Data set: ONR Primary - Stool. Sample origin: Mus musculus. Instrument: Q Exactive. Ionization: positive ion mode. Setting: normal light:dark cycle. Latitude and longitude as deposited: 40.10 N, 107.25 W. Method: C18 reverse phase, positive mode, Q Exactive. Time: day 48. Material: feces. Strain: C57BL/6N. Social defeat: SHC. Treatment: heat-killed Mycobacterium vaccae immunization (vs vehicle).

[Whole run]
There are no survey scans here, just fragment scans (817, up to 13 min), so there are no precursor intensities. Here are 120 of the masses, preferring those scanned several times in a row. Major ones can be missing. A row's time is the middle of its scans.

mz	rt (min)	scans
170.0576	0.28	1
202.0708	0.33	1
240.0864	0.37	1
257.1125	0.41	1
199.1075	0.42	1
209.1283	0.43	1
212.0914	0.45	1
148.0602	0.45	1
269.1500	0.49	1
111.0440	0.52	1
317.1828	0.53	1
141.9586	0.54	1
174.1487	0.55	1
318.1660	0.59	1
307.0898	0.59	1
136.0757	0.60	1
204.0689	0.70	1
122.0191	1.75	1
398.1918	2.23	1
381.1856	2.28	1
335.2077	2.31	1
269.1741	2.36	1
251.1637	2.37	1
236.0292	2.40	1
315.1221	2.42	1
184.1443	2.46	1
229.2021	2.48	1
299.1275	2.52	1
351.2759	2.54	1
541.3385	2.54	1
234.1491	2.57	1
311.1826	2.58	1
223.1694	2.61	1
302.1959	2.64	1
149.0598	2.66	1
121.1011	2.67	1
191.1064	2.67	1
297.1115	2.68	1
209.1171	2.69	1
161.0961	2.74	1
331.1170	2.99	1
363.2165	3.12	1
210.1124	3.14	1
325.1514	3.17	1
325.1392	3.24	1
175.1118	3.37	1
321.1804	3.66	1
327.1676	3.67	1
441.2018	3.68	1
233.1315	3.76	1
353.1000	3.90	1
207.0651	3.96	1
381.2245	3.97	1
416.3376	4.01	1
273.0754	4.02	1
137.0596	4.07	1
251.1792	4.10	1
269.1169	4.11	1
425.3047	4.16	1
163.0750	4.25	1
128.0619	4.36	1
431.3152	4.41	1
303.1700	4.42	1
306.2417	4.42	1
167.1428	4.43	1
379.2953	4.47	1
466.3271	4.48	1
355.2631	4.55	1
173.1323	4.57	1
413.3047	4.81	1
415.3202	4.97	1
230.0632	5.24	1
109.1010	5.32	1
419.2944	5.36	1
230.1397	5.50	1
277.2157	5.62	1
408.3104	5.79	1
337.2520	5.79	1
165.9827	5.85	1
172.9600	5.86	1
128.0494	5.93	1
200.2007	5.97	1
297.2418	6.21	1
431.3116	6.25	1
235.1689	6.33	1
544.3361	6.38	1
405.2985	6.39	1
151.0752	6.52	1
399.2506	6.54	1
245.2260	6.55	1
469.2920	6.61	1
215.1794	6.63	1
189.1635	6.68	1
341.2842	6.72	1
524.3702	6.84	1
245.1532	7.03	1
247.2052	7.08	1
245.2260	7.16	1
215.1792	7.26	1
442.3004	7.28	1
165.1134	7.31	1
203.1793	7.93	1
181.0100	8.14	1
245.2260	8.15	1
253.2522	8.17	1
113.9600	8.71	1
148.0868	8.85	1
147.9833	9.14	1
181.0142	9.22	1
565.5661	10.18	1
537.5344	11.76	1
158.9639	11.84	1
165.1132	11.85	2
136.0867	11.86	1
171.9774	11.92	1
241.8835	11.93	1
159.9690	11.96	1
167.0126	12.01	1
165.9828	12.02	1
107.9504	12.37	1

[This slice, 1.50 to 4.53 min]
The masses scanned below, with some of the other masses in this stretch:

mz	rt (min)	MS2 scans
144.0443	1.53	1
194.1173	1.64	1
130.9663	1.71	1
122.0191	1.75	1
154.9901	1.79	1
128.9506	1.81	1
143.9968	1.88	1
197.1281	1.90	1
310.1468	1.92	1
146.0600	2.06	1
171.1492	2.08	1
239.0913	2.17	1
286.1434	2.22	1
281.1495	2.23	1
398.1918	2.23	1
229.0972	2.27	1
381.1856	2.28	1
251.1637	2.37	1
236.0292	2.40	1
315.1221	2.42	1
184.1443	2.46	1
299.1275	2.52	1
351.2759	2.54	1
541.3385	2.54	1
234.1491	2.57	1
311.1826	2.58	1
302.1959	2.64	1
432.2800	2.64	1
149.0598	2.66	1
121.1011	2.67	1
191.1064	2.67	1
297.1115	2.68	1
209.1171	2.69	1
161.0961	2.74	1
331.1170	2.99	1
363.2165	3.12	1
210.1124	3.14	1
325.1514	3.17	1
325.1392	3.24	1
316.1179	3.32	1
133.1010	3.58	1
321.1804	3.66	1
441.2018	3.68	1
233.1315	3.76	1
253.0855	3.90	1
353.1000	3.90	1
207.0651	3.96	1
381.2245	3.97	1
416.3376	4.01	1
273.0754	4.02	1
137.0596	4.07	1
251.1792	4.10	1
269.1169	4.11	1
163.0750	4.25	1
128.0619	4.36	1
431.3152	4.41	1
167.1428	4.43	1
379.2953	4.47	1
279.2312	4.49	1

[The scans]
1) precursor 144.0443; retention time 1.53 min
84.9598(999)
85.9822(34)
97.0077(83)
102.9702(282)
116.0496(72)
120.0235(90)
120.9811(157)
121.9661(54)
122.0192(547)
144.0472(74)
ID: Ion formula probably C9H6NO+. A better scan would help confirm this. Much of the strong signal is not assigned to this ion.

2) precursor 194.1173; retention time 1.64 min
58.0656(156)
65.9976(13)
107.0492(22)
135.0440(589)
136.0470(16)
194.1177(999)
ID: Tentatively (4-carboxyphenyl)methyl-trimethylazanium, C[N+](C)(C)Cc1ccc(C(=O)O)cc1 (C11H16NO2, [M]+). Confidence 0.58.
Peak formulas, by exact mass:
- 194.1177 = C11H16NO2+ (precursor)
- 135.0440 = C8H7O2+ (C3H9N lost)
- 58.0656 = C3H8N+ (C8H8O2 lost)
Possible structures for C11H16NO2 [M]+ (probability):
- (4-carboxyphenyl)methyl-trimethylazanium, C[N+](C)(C)Cc1ccc(C(=O)O)cc1 (0.58)
- (3-carboxyphenyl)methyl-trimethylazanium, C[N+](C)(C)Cc1cccc(C(=O)O)c1 (0.06)
- other (0.36)

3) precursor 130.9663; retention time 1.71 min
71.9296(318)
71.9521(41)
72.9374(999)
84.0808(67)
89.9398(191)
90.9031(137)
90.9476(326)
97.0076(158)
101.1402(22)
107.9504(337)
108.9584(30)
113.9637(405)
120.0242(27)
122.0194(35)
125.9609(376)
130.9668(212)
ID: Reads as inorganic or metal-containing ion. Confidence 0.80.

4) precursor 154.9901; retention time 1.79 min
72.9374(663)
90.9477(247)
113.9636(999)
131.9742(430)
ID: Reads as inorganic or metal-containing ion. Confidence 0.80.

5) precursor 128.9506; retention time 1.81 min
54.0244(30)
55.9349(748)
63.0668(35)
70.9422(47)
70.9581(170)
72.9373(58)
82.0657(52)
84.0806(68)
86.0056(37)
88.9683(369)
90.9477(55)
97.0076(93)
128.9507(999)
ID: Reads as inorganic or metal-containing ion. Confidence 0.80.

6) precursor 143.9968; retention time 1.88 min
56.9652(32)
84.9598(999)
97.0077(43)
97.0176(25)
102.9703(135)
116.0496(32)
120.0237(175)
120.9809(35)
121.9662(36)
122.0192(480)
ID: Reads as inorganic or metal-containing ion. A better scan would help confirm this. Confidence 0.78.

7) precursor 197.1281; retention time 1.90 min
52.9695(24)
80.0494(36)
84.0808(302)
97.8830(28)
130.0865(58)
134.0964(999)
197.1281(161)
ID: [M+H]+ of C10H16N2O2, probably alpha-Amino-1H-pyrrole-1-hexanoic acid, NC(CCCCn1cccc1)C(=O)O. Confidence 0.72. Class: Carboxylic acids and derivatives.
Peak formulas, by exact mass:
- 197.1281 = C10H17N2O2+ (precursor)
- 134.0964 = C9H12N+ (CH5NO2 lost)
- 130.0865 = C6H12NO2+ (C4H5N lost)
- 84.0808 = C5H10N+ (C5H7NO2 lost)
Possible structures for C10H16N2O2 [M+H]+ (probability):
- alpha-Amino-1H-pyrrole-1-hexanoic acid, NC(CCCCn1cccc1)C(=O)O (0.72)
- other (0.28)

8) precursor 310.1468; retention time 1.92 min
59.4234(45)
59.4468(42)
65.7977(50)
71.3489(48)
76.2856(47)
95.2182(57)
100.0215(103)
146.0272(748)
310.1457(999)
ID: Ion formula probably C16H24NO3S+. A better scan would help confirm this. Confidence 0.77.
Peak formulas, by exact mass:
- 310.1457 = C16H24NO3S+ (precursor)
- 146.0272 = C5H8NO2S+ (C11H16O lost)
- 100.0215 = C4H6NS+
Possible structures for C16H23NO3S [M+H]+ (probability):
- CCC(C)(C)c1ccc(OCC2NC(C(=O)O)CS2)cc1 (0.16)
- Cc1ccc(C(C)(C)C)c(OCC2NC(C(=O)O)CS2)c1 (0.05)
- other (0.79)

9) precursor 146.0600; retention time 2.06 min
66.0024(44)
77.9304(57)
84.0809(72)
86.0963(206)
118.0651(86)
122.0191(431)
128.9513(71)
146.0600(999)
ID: Ion formula probably C9H8NO+. A better scan would help confirm this.

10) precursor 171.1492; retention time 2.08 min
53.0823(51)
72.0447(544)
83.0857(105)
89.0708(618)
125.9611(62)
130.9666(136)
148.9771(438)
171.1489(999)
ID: [M+H]+ of C9H18N2O; a weak lead is 3-Cyclohexyl-1,1-dimethylurea, CN(C)C(=O)NC1CCCCC1 or something close to it. Confidence 0.63.
Peak formulas, by exact mass:
- 171.1489 = C9H19N2O+ (precursor)
- 89.0708 = C3H9N2O+ (C6H10 lost)
- 83.0857 = C6H11+ (C3H8N2O lost)
- 72.0447 = C3H6NO+ (C6H13N lost)
Possible structures for C9H18N2O [M+H]+ (probability):
- 3-Cyclohexyl-1,1-dimethylurea, CN(C)C(=O)NC1CCCCC1 (0.46)
- other (0.54)

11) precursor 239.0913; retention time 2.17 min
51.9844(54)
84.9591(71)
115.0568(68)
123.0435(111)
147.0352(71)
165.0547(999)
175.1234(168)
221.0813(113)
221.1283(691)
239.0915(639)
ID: Ion formula probably C12H15O5+. This spectrum alone may not be enough to confirm it. Confidence 0.80.
Peak formulas, by exact mass:
- 239.0915 = C12H15O5+ (precursor)
- 221.0813 = C12H13O4+ (H2O lost)
- 165.0547 = C9H9O3+ (C3H6O2 lost)
- 123.0435 = C7H7O2+ (C5H8O3 lost)

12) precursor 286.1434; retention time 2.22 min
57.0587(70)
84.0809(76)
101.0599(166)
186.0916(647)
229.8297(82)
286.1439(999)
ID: Likely formula C17H19NO3 ([M+H]+, ion C17H20NO3+). Confidence 0.89.
Peak formulas, by exact mass:
- 286.1439 = C17H20NO3+ (precursor)
- 186.0916 = C12H12NO+ (C5H8O2 lost)
- 101.0599 = C5H9O2+ (C12H11NO lost)
- 84.0809 = C5H10N+

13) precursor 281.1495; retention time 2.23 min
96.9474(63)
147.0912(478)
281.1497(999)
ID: Ion formula probably C14H21N2O4+. A better scan would help confirm this. Confidence 0.74.
Peak formulas, by exact mass:
- 281.1497 = C14H21N2O4+ (precursor)
- 147.0912 = C9H11N2+ (C5H10O4 lost)

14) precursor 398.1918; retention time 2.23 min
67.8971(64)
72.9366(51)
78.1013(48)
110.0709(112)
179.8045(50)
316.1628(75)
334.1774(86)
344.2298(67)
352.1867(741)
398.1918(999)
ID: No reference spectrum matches. Candidate ion formulas, none certain: C18H28N3O7+, score 0.50. Top candidate: [M+H]+ of C18H27N3O7. Assuming C18H28N3O7+: peaks explained: 352.1867 C17H26N3O5+, 110.0709 C5H8N3+. Neutral losses: CH2O2 to 352.1867, CH2O2 + H2O to 334.1774.

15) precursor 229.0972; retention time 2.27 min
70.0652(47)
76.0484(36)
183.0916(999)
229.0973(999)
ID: Likely formula C13H12N2O2 ([M+H]+, ion C13H13N2O2+). Confidence 0.75.
Peak formulas, by exact mass:
- 229.0973 = C13H13N2O2+ (precursor)
- 183.0916 = C12H11N2+ (CH2O2 lost)
- 70.0652 = C4H8N+ (C9H5NO2 lost)

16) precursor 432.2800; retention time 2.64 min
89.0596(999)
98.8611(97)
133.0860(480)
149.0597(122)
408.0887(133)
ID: The ion is C18H42NO10+. Confidence 0.95.
Peak formulas, by exact mass:
- 149.0597 = C9H9O2+
- 133.0860 = C6H13O3+
- 89.0596 = C4H9O2+

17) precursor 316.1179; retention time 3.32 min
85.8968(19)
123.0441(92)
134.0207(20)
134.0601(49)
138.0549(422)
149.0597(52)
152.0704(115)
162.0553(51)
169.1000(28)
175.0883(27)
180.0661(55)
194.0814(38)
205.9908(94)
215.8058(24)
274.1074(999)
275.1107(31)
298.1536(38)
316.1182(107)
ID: Likely formula C17H17NO5 ([M+H]+, ion C17H18NO5+). Confidence 0.94.
Peak formulas, by exact mass:
- 316.1182 = C17H18NO5+ (precursor)
- 274.1074 = C15H16NO4+ (C2H2O lost)
- 180.0661 = C9H10NO3+ (C8H8O2 lost)
- 162.0553 = C9H8NO2+ (C8H10O3 lost)
- 152.0704 = C8H10NO2+ (C9H8O3 lost)
- 149.0597 = C9H9O2+ (C8H9NO3 lost)
- 138.0549 = C7H8NO2+ (C10H10O3 lost)
- 134.0601 = C8H8NO+ (C9H10O4 lost)
- 123.0441 = C7H7O2+ (C10H11NO3 lost)

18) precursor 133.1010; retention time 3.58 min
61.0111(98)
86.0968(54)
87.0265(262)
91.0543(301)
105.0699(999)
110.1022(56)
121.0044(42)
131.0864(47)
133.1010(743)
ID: The ion is C10H13+. A better scan would help confirm this. Confidence 0.98.
Peak formulas, by exact mass:
- 133.1010 = C10H13+ (precursor)
- 105.0699 = C8H9+ (C2H4 lost)
- 91.0543 = C7H7+ (C3H6 lost)

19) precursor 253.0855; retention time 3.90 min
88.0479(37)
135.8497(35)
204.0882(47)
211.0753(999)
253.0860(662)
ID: The ion is C16H13O3+. Confidence 0.93.
Peak formulas, by exact mass:
- 253.0860 = C16H13O3+ (precursor)
- 211.0753 = C14H11O2+ (C2H2O lost)
Possible structures (probability):
- (9-oxo-10H-anthracen-2-yl) acetate, CC(=O)Oc1ccc2c(c1)C(=O)c1ccccc1C2 as [M+H]+ (0.11)
- 1-(7-acetyldibenzofuran-3-yl)ethanone, CC(=O)c1ccc2c(c1)oc1cc(C(C)=O)ccc12 as [M+H]+ (0.04)
- (4-acetyloxy-3-phenylphenyl) acetate, CC(=O)Oc1ccc(OC(C)=O)c(-c2ccccc2)c1 as [M+H-H2O]+ (0.04)
- (3-phenyl-1-benzofuran-5-yl) acetate, CC(=O)Oc1ccc2occ(-c3ccccc3)c2c1 as [M+H]+ (0.04)
- other (0.77)

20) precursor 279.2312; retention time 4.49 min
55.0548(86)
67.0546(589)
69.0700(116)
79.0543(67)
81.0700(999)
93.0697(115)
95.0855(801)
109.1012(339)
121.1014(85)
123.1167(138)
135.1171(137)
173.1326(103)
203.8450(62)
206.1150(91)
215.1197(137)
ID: FA 18:3, C18H30O2, [M+H]+ (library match).
Peak formulas, by exact mass:
- 123.1167 = C9H15+ (C9H16O2 lost)
- 109.1012 = C8H13+ (C10H18O2 lost)
- 95.0855 = C7H11+ (C11H20O2 lost)
- 93.0697 = C7H9+ (C11H22O2 lost)
- 81.0700 = C6H9+ (C12H22O2 lost)
- 79.0543 = C6H7+
- 69.0700 = C5H9+
- 67.0546 = C5H7+
- 55.0548 = C4H7+

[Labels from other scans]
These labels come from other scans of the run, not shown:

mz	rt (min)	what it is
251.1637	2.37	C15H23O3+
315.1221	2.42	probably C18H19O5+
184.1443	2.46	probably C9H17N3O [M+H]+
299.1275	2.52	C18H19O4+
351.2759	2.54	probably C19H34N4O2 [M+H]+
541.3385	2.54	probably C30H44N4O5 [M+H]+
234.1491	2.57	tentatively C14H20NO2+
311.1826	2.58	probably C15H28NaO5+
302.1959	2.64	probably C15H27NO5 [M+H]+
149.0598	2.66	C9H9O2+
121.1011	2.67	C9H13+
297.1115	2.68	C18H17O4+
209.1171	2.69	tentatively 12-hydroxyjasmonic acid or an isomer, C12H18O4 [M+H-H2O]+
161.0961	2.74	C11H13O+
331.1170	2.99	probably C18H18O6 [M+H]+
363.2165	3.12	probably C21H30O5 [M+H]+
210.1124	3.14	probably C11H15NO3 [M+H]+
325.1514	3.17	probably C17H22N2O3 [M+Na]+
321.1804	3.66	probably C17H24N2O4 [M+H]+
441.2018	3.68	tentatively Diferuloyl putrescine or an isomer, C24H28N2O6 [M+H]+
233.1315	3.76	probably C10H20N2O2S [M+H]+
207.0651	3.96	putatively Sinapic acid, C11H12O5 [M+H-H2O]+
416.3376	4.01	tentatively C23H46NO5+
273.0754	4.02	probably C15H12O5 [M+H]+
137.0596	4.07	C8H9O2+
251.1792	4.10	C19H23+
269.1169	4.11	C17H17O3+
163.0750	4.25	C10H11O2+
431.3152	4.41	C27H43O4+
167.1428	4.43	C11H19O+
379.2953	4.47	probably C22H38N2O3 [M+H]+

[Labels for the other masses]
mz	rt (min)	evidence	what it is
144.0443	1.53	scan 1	tentatively C9H6NO+ (the spectrum may be mixed)
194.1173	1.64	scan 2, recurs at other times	tentatively (4-carboxyphenyl)methyl-trimethylazanium, C11H16NO2 [M]+, usually a lab contaminant (perhaps background, or a peak's tail)
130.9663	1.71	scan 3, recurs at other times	probably an inorganic or metal-containing ion (perhaps background, or a peak's tail)
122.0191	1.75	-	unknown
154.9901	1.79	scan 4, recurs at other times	probably an inorganic or metal-containing ion (perhaps background, or a peak's tail)
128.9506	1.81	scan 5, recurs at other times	probably an inorganic or metal-containing ion (perhaps background, or a peak's tail)
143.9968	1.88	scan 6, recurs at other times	probably an inorganic or metal-containing ion (perhaps background, or a peak's tail)
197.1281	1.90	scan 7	likely alpha-Amino-1H-pyrrole-1-hexanoic acid, C10H16N2O2 [M+H]+
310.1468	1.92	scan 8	tentatively C16H24NO3S+
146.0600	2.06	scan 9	tentatively C9H8NO+
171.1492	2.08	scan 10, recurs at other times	tentatively 3-Cyclohexyl-1,1-dimethylurea or an isomer, C9H18N2O [M+H]+ (perhaps background, or a peak's tail)
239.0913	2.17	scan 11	tentatively C12H15O5+
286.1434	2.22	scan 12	probably C17H19NO3 [M+H]+
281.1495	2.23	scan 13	tentatively C14H21N2O4+
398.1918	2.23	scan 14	unknown
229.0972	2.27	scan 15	probably C13H12N2O2 [M+H]+
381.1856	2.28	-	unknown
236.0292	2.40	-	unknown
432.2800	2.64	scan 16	C18H42NO10+
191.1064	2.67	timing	probably [M+H-2H2O]+ of the molecule that gives 209.1171 (tentatively 12-hydroxyjasmonic acid or an isomer)
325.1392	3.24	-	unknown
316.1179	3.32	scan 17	probably C17H17NO5 [M+H]+
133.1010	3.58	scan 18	probably C10H13+
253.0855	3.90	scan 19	C16H13O3+
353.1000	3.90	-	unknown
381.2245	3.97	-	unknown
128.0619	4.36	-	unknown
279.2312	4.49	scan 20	putatively FA 18:3, C18H30O2 [M+H]+

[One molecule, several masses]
- At 2.69 min, 2 masses probably come from one molecule, tentatively 12-hydroxyjasmonic acid or an isomer (C12H18O4): 209.1171 [M+H-H2O]+ and 191.1064 [M+H-2H2O]+.